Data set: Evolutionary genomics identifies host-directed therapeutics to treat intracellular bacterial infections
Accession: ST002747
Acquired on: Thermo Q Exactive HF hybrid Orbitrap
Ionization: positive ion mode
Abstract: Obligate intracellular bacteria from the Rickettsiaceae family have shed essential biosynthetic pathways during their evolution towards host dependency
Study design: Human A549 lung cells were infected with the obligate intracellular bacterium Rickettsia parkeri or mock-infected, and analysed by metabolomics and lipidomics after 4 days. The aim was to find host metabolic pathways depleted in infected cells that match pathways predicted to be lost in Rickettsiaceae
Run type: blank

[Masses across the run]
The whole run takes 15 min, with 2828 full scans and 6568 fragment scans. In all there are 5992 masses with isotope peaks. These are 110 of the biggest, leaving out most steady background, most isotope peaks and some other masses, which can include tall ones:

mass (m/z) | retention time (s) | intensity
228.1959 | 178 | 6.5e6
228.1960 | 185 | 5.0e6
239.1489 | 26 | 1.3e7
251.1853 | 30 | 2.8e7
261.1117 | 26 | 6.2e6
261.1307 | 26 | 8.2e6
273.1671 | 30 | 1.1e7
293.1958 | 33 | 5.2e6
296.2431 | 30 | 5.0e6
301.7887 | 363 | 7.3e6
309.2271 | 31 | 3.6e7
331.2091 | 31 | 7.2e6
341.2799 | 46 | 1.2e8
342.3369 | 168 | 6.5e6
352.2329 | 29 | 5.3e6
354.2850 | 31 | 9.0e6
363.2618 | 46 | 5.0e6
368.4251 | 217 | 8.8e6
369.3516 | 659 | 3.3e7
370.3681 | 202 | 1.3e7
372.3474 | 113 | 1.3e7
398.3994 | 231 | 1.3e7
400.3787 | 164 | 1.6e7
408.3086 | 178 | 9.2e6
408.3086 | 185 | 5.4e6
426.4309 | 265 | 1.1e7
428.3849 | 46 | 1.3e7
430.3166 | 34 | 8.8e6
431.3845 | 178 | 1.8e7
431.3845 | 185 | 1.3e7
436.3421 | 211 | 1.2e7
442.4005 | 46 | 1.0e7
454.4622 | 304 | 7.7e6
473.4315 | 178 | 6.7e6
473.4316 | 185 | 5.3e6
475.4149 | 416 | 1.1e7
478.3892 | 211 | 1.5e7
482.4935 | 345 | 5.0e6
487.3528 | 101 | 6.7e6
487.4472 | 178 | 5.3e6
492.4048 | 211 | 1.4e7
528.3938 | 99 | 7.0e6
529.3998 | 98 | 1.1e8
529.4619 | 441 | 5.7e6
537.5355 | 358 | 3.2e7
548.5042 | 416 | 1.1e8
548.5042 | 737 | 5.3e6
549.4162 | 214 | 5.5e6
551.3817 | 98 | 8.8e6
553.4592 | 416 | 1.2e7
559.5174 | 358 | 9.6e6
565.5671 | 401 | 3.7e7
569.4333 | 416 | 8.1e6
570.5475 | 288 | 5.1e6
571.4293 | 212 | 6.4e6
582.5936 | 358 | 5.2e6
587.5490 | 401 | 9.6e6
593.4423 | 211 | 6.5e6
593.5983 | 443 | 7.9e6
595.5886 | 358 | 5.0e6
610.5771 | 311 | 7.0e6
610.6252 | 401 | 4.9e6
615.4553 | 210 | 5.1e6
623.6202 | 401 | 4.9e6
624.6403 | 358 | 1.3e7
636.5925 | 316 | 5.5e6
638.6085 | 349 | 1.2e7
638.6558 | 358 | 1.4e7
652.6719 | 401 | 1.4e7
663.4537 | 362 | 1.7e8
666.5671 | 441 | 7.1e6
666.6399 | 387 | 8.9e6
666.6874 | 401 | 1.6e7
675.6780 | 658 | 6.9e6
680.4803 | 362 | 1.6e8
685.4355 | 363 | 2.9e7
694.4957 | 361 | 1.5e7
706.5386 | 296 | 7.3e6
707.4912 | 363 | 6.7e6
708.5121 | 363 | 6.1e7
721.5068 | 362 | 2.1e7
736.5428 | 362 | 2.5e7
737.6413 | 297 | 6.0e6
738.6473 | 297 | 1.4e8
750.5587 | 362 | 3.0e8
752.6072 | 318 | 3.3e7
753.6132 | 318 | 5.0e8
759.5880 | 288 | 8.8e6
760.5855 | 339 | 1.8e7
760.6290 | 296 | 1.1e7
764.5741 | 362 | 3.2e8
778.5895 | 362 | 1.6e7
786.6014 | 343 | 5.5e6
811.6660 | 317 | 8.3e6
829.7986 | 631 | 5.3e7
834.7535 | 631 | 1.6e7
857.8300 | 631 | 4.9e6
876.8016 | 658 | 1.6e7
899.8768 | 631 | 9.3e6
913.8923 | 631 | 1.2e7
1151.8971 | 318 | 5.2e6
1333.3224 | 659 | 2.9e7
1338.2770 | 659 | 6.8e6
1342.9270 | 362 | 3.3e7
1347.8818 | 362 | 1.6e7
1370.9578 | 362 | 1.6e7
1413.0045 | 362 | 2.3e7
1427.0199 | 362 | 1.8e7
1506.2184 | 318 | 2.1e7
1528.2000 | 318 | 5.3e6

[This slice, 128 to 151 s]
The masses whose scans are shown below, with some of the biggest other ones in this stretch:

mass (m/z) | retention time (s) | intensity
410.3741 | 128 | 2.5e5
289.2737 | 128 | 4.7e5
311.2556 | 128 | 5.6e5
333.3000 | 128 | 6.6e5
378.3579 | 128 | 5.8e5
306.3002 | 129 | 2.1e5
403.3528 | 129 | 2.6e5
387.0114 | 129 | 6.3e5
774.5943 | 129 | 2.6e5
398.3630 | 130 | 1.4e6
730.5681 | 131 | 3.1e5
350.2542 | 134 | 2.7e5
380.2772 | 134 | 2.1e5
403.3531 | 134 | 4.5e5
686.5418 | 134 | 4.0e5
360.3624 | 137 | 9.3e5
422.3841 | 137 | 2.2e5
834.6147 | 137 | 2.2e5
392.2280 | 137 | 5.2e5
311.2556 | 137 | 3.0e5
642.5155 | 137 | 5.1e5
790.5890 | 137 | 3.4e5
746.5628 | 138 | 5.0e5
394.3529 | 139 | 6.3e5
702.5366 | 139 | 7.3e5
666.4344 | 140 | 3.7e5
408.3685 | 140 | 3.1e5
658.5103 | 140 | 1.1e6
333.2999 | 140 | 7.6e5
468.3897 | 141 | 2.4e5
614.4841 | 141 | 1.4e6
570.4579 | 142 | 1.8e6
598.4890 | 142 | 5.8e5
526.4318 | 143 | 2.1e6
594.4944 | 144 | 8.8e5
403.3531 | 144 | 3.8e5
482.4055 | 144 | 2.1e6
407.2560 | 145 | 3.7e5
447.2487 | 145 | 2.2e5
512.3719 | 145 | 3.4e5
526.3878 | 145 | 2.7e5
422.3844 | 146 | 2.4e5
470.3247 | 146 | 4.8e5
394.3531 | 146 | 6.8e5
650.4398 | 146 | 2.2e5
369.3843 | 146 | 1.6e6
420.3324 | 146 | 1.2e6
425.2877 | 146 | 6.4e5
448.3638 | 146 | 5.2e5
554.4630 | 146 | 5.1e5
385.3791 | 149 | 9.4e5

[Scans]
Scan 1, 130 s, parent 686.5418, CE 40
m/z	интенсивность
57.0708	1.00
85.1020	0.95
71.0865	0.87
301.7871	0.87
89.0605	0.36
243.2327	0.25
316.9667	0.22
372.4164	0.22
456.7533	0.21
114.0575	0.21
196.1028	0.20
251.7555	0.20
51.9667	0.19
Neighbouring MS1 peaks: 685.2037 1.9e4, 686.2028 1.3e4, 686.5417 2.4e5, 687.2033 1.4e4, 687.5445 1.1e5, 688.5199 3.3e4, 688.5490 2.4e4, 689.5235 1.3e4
Ion C35H76NO11+, likely [M+NH4]+ of C35H72O11; structure open. A better scan would help confirm this. (p = 0.74).
Assigned peaks:
  57.0708: C4H9+
  71.0865: C5H11+
  85.1020: C6H13+
  89.0605: C4H9O2+
  243.2327: C15H31O2+

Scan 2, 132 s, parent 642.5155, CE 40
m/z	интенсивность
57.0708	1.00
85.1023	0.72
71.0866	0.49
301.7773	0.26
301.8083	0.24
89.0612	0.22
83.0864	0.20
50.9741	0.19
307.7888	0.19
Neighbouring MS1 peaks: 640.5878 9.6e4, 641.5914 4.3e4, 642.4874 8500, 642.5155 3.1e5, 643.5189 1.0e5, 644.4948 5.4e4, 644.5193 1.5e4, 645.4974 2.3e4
Tentative composition C33H72NO10+. (p = 0.64).
Possible structures for C33H68O10 [M+NH4]+ (probability):
  CCCCCCCCCCCCCCCOCCOCCOCCOCCOCCOCCOCCOCCOCCO: 0.22
  CCCCCCCCCCCCCOCCOCCOCCOCCOCCOCCOCCOCCOCCOCC: 0.06
  CCCCCCCCCCCCOCC(C)OCC(C)OCC(C)OCCOCCOCCOCCOCCOCCO: 0.03
  not listed: 0.69
Assigned peaks:
  57.0708: C4H9+
  71.0866: C5H11+
  83.0864: C6H11+
  85.1023: C6H13+
  89.0612: C4H9O2+

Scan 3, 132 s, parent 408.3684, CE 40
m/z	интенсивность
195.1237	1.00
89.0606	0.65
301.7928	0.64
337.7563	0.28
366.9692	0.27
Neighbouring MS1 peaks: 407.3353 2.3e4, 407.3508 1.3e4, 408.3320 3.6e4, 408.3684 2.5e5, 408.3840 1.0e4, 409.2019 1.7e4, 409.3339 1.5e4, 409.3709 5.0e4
Ion C22H50NO5+, likely [M+NH4]+ of C22H46O5; structure open. (p = 0.72).
Possible structures for C22H46O5 [M+NH4]+ (probability):
  2-[2-[2-(2-tetradecoxyethoxy)ethoxy]ethoxy]ethanol, CCCCCCCCCCCCCCOCCOCCOCCOCCO: 0.44
  not listed: 0.56
Assigned peaks:
  195.1237: C8H19O5+

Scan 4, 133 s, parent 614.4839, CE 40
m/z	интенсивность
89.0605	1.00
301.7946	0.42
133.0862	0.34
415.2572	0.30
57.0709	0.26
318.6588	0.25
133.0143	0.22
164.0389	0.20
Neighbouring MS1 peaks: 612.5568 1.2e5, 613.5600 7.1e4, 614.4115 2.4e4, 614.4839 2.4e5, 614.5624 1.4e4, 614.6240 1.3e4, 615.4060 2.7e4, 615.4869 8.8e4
[M+NH4]+ of C31H64O10; a weak lead is CCCCCCCCCCCCCOCCOCCOCCOCCOCCOCCOCCOCCOCCO or something close to it. (p = 0.52).
Assigned peaks:
  57.0709: C4H9+
  89.0605: C4H9O2+
  133.0143: C4H5O5+
  133.0862: C6H13O3+
  415.2572: C18H39O10+

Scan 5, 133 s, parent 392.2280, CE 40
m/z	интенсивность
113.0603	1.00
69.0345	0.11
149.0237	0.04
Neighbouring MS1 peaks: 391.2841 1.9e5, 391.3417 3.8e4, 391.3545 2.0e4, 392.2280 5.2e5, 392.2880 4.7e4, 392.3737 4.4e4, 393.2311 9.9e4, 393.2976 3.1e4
[M+NH4]+ of C18H30O8; a weak lead is C=C(C)C(=O)OCCOCCOCCOCCOCCOC(=O)C(=C)C or something close to it. (p = 0.52).
Possible structures for C18H30O8 [M+NH4]+ (probability):
  C=C(C)C(=O)OCCOCCOCCOCCOCCOC(=O)C(=C)C: 0.37
  not listed: 0.63
Assigned peaks:
  69.0345: C4H5O+
  113.0603: C6H9O2+
  149.0237: C8H5O3+

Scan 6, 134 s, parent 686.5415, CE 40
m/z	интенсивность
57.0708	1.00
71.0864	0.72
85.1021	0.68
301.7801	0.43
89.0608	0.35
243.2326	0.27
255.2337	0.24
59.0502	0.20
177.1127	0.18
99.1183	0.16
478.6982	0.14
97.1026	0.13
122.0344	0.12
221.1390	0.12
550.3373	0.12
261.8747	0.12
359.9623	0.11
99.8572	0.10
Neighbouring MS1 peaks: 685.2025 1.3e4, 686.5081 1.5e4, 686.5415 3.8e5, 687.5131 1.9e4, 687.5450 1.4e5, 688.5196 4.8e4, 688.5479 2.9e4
[M+NH4]+ of C35H72O11; a weak lead is CCCCCCCCCCCCCCCOCCOCCOCCOCCOCCOCCOCCOCCOCCOCCO or something close to it. (p = 0.51).
Assigned peaks:
  57.0708: C4H9+
  59.0502: C3H7O+
  71.0864: C5H11+
  85.1021: C6H13+
  89.0608: C4H9O2+
  97.1026: C7H13+
  99.1183: C7H15+
  177.1127: C8H17O4+
  221.1390: C10H21O5+
  243.2326: C15H31O2+
  255.2337: C16H31O2+

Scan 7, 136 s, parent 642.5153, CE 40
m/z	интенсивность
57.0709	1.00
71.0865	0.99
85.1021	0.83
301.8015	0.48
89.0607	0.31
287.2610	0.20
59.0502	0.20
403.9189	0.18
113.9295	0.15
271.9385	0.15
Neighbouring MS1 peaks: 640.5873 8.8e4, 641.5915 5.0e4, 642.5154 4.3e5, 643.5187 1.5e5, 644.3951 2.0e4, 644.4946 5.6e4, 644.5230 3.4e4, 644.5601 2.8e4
Tentative composition C33H72NO10+. (p = 0.64).
Possible structures for C33H68O10 [M+NH4]+ (probability):
  CCCCCCCCCCCCCCCOCCOCCOCCOCCOCCOCCOCCOCCOCCO: 0.22
  CCCCCCCCCCCCCOCCOCCOCCOCCOCCOCCOCCOCCOCCOCC: 0.06
  CCCCCCCCCCCCOCC(C)OCC(C)OCC(C)OCCOCCOCCOCCOCCOCCO: 0.03
  not listed: 0.69
Assigned peaks:
  57.0709: C4H9+
  59.0502: C3H7O+
  71.0865: C5H11+
  85.1021: C6H13+
  89.0607: C4H9O2+

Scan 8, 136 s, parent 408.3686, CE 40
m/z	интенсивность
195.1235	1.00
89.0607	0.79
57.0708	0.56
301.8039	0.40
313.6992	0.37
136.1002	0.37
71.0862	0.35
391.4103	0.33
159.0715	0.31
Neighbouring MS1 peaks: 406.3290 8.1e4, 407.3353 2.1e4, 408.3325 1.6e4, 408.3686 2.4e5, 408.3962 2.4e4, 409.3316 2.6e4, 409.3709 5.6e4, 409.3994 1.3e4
Tentative composition C22H50NO5+. A better scan would help confirm this. (p = 0.70).
Possible structures for C22H46O5 [M+NH4]+ (probability):
  2-[2-[2-(2-tetradecoxyethoxy)ethoxy]ethoxy]ethanol, CCCCCCCCCCCCCCOCCOCCOCCOCCO: 0.28
  not listed: 0.72
Assigned peaks:
  57.0708: C4H9+
  71.0862: C5H11+
  195.1235: C8H19O5+

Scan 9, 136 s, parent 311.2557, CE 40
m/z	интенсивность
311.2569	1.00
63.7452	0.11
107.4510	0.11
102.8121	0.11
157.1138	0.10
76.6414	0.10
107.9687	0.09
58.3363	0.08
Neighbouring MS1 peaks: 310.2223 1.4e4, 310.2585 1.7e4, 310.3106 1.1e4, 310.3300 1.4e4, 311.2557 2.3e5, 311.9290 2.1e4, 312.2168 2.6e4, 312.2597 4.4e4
Composition C17H36NaO3+; not identified further. This ion alone may not settle the call.

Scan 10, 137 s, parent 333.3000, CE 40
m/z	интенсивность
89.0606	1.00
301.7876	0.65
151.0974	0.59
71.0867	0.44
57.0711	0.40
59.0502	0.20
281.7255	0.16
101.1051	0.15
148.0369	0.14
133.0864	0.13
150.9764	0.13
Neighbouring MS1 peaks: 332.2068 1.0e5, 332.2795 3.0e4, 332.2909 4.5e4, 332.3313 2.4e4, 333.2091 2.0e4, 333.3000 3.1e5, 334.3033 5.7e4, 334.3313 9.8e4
[M+H]+ of C19H40O4; a weak lead is 2-[2-(2-tridecoxyethoxy)ethoxy]ethanol, CCCCCCCCCCCCCOCCOCCOCCO or something close to it. (p = 0.58).
Assigned peaks:
  57.0711: C4H9+
  59.0502: C3H7O+
  71.0867: C5H11+
  151.0974: C6H15O4+

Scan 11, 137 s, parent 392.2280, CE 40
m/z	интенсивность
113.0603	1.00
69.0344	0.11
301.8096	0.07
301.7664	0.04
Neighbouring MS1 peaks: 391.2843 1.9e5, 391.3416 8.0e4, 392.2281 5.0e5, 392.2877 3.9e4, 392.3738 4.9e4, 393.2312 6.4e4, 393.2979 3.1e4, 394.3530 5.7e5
[M+NH4]+ of C18H30O8; a weak lead is C=C(C)C(=O)OCCOCCOCCOCCOCCOC(=O)C(=C)C or something close to it. (p = 0.52).
Possible structures for C18H30O8 [M+NH4]+ (probability):
  C=C(C)C(=O)OCCOCCOCCOCCOCCOC(=O)C(=C)C: 0.37
  not listed: 0.63
Assigned peaks:
  69.0344: C4H5O+
  113.0603: C6H9O2+

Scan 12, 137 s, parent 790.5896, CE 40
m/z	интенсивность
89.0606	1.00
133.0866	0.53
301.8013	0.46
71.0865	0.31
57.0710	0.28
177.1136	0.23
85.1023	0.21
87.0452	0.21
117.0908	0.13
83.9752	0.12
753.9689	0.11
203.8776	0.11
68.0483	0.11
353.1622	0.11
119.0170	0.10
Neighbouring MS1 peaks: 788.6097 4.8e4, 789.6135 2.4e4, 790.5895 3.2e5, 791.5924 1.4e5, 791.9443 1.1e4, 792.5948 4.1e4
Ion C39H84NO14+, likely [M+NH4]+ of C39H80O14; structure open. (p = 0.85). Likely class: Organooxygen compounds.
Possible structures for C39H80O14 [M+NH4]+ (probability):
  CCCCCCCCCCCCCOCCOCCOCCOCCOCCOCCOCCOCCOCCOCCOCCOCCOCCO: 0.26
  CC(C)CCCCCCCCCCOCCOCCOCCOCCOCCOCCOCCOCCOCCOCCOCCOCCOCCO: 0.05
  not listed: 0.69
Assigned peaks:
  57.0710: C4H9+
  71.0865: C5H11+
  85.1023: C6H13+
  87.0452: C4H7O2+
  89.0606: C4H9O2+
  117.0908: C6H13O2+
  133.0866: C6H13O3+
  177.1136: C8H17O4+
  353.1622: C18H25O7+

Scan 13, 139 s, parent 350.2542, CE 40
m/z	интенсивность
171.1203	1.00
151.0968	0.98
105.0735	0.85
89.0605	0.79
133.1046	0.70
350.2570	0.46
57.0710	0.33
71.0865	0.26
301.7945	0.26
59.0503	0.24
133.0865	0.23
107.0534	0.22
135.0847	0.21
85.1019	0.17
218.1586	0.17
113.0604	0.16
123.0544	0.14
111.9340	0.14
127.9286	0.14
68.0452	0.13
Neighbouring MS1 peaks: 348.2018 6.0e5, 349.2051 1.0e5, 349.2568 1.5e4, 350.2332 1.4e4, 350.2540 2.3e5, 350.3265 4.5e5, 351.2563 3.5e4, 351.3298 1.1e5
Small ions: 133.0865 C6H13O3+, 113.0604 C6H9O2+, 89.0605 C4H9O2+, 85.1019 C6H13+, 71.0865 C5H11+. Possible markers: 133.0865 (polyethylene glycol unit), 89.0605 (polyethylene glycol unit). The spectrum may be mixed.

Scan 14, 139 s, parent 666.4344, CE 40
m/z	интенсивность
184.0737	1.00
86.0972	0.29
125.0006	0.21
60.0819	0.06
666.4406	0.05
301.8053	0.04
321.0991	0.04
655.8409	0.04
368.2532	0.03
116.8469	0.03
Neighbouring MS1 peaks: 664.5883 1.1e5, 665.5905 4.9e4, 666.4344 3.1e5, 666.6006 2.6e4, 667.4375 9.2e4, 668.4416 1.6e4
Tentatively the lipid PC 25:1;O2 (C33H64NO10P, [M+H]+). (p = 0.69).
Assigned peaks:
  60.0819: C3H10N+
  86.0972: C5H12N+
  125.0006: C2H6O4P+
  184.0737: C5H15NO4P+
  666.4406: C33H65NO10P+ precursor

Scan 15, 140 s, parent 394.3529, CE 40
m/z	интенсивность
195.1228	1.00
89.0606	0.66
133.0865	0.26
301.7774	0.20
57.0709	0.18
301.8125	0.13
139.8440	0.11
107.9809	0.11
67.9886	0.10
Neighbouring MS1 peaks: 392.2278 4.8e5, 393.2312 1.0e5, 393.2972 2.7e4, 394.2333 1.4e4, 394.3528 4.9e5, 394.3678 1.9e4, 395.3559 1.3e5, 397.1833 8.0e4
Composition C21H48NO5+; not identified further. A better scan would help confirm this.

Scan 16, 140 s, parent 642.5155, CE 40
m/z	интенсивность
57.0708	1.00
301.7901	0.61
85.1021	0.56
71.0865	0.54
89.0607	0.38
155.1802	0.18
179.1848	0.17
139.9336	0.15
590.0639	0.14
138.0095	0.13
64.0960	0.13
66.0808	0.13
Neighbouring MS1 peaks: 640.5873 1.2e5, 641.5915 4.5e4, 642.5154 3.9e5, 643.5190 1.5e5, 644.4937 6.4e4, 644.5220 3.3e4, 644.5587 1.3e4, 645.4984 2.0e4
Tentative composition C33H72NO10+. (p = 0.64).
Possible structures for C33H68O10 [M+NH4]+ (probability):
  CCCCCCCCCCCCCCCOCCOCCOCCOCCOCCOCCOCCOCCOCCO: 0.21
  CCCCCCCCCCCCCOCCOCCOCCOCCOCCOCCOCCOCCOCCOCC: 0.06
  CCCCCCCCCCCCOCC(C)OCC(C)OCC(C)OCCOCCOCCOCCOCCOCCO: 0.03
  not listed: 0.70
Assigned peaks:
  57.0708: C4H9+
  71.0865: C5H11+
  85.1021: C6H13+
  89.0607: C4H9O2+
  155.1802: C11H23+

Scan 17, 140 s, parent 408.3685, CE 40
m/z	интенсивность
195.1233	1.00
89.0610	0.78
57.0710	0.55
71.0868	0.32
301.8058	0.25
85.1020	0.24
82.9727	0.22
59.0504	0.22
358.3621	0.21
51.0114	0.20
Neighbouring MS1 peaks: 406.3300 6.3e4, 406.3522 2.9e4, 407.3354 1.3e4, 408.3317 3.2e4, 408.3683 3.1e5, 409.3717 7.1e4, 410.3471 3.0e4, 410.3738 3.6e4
Tentative composition C22H50NO5+. (p = 0.82).
Assigned peaks:
  57.0710: C4H9+
  59.0504: C3H7O+
  71.0868: C5H11+
  85.1020: C6H13+
  195.1233: C8H19O5+

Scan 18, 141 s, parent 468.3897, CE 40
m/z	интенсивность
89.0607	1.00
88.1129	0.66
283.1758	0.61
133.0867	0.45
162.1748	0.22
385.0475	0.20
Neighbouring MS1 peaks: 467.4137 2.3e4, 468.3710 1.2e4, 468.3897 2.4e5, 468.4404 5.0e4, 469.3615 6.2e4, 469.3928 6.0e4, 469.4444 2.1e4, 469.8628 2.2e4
Tentative composition C24H54NO7+. (p = 0.77)

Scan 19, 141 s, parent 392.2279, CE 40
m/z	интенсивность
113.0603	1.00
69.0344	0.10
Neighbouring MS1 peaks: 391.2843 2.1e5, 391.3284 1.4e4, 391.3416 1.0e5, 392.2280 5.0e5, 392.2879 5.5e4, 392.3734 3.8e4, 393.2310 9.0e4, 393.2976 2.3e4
[M+NH4]+ of C18H30O8; a weak lead is C=C(C)C(=O)OCCOCCOCCOCCOCCOC(=O)C(=C)C or something close to it. (p = 0.52).
Possible structures for C18H30O8 [M+NH4]+ (probability):
  C=C(C)C(=O)OCCOCCOCCOCCOCCOC(=O)C(=C)C: 0.37
  not listed: 0.63
Assigned peaks:
  69.0344: C4H5O+
  113.0603: C6H9O2+

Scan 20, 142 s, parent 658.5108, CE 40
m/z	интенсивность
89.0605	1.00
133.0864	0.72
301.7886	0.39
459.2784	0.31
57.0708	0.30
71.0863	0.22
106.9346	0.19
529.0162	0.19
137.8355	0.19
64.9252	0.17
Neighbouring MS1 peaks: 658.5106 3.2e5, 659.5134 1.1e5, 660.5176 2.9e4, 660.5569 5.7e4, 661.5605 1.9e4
[M+NH4]+ of C33H68O11; a weak lead is C13-Alcohol-10-ethoxylate, CCCCCCCCCCCCCOCCOCCOCCOCCOCCOCCOCCOCCOCCOCCO or something close to it. (p = 0.52). Likely class: Organooxygen compounds. A better scan would help confirm this.
Possible structures for C33H68O11 [M+NH4]+ (probability):
  C13-Alcohol-10-ethoxylate, CCCCCCCCCCCCCOCCOCCOCCOCCOCCOCCOCCOCCOCCOCCO: 0.34
  CC(C)CCCCCCCCCCOCCOCCOCCOCCOCCOCCOCCOCCOCCOCCO: 0.03
  not listed: 0.63
Assigned peaks:
  57.0708: C4H9+
  71.0863: C5H11+
  89.0605: C4H9O2+
  133.0864: C6H13O3+

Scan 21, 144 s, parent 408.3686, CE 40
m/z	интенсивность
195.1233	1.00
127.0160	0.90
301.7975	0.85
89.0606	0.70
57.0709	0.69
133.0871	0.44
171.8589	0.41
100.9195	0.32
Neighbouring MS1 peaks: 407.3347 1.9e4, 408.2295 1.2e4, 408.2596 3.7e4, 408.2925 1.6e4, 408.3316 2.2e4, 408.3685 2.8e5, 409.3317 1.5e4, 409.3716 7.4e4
Tentative composition C22H50NO5+. (p = 0.63).
Possible structures for C22H46O5 [M+NH4]+ (probability):
  2-[2-[2-(2-tetradecoxyethoxy)ethoxy]ethoxy]ethanol, CCCCCCCCCCCCCCOCCOCCOCCOCCO: 0.44
  not listed: 0.56
Assigned peaks:
  57.0709: C4H9+
  195.1233: C8H19O5+

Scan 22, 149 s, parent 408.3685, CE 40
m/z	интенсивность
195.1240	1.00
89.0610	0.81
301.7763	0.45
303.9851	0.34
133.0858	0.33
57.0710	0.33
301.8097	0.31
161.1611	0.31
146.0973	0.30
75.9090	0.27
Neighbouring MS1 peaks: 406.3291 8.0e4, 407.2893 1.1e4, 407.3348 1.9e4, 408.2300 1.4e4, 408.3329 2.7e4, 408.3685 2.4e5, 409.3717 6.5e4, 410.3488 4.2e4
Tentative composition C22H50NO5+. (p = 0.63).
Possible structures for C22H46O5 [M+NH4]+ (probability):
  2-[2-[2-(2-tetradecoxyethoxy)ethoxy]ethoxy]ethanol, CCCCCCCCCCCCCCOCCOCCOCCOCCO: 0.46
  not listed: 0.54
Assigned peaks:
  57.0710: C4H9+
  195.1240: C8H19O5+

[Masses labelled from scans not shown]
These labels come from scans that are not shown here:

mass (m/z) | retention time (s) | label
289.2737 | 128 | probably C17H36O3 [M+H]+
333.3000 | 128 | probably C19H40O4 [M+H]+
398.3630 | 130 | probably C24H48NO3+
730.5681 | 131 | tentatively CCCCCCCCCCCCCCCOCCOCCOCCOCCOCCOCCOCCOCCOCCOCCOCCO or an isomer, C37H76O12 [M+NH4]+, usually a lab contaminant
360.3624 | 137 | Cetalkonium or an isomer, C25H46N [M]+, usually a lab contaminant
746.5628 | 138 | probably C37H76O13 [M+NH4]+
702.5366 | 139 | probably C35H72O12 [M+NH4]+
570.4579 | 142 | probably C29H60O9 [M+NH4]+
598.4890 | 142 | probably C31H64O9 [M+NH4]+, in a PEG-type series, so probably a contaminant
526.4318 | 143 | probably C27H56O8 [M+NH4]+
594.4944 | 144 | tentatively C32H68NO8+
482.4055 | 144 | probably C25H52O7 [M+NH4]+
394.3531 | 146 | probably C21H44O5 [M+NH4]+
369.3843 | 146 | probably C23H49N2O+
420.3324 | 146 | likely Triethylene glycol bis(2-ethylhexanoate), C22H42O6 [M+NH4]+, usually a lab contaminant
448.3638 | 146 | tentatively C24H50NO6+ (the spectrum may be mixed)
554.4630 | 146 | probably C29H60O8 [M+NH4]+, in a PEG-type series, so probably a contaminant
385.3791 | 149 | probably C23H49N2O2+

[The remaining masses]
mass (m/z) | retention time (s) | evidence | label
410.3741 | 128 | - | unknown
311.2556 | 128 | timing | probably [M+Na]+ of the molecule that gives 289.2737 (C17H36O3)
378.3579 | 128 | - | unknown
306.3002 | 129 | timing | probably [M+NH4]+ of the molecule that gives 289.2737 (C17H36O3)
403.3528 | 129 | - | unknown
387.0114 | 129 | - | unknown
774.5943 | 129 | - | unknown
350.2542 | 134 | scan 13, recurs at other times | unknown (perhaps background, or a peak's tail)
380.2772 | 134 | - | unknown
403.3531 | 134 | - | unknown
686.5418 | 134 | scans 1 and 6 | tentatively CCCCCCCCCCCCCCCOCCOCCOCCOCCOCCOCCOCCOCCOCCOCCO or an isomer, C35H72O11 [M+NH4]+, usually a lab contaminant
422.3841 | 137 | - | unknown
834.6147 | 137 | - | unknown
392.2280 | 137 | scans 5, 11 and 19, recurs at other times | tentatively C=C(C)C(=O)OCCOCCOCCOCCOCCOC(=O)C(=C)C or an isomer, C18H30O8 [M+NH4]+, usually a lab contaminant (perhaps background, or a peak's tail)
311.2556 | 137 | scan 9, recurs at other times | probably C17H36NaO3+ (perhaps background, or a peak's tail)
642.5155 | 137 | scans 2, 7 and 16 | tentatively C33H72NO10+, in a PEG-type series, so probably a contaminant
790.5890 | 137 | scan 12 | probably C39H80O14 [M+NH4]+
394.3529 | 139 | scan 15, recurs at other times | probably C21H48NO5+ (perhaps background, or a peak's tail)
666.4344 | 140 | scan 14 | tentatively PC 25:1;O2, C33H64NO10P [M+H]+
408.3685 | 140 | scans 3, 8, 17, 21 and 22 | probably C22H46O5 [M+NH4]+
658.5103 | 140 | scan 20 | tentatively C13-Alcohol-10-ethoxylate or an isomer, C33H68O11 [M+NH4]+, usually a lab contaminant
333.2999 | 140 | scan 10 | tentatively 2-[2-(2-tridecoxyethoxy)ethoxy]ethanol or an isomer, C19H40O4 [M+H]+, usually a lab contaminant
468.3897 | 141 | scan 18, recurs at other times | tentatively C24H54NO7+ (perhaps background, or a peak's tail)
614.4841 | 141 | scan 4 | tentatively CCCCCCCCCCCCCOCCOCCOCCOCCOCCOCCOCCOCCOCCO or an isomer, C31H64O10 [M+NH4]+, usually a lab contaminant
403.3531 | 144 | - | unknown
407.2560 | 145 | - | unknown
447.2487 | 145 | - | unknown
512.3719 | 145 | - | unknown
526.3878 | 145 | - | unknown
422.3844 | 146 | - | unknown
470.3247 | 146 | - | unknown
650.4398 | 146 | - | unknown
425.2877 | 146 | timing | probably [M+Na]+ of the molecule that gives 420.3324 (likely Triethylene glycol bis(2-ethylhexanoate)), usually a lab contaminant

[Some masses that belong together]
- At 128 s, 3 masses probably come from one molecule, C17H36O3: 289.2737 [M+H]+, 311.2556 [M+Na]+ and 306.3002 [M+NH4]+.
- At 146 s, 2 masses probably come from one molecule, likely Triethylene glycol bis(2-ethylhexanoate) (C22H42O6), usually a lab contaminant: 420.3324 [M+NH4]+ and 425.2877 [M+Na]+.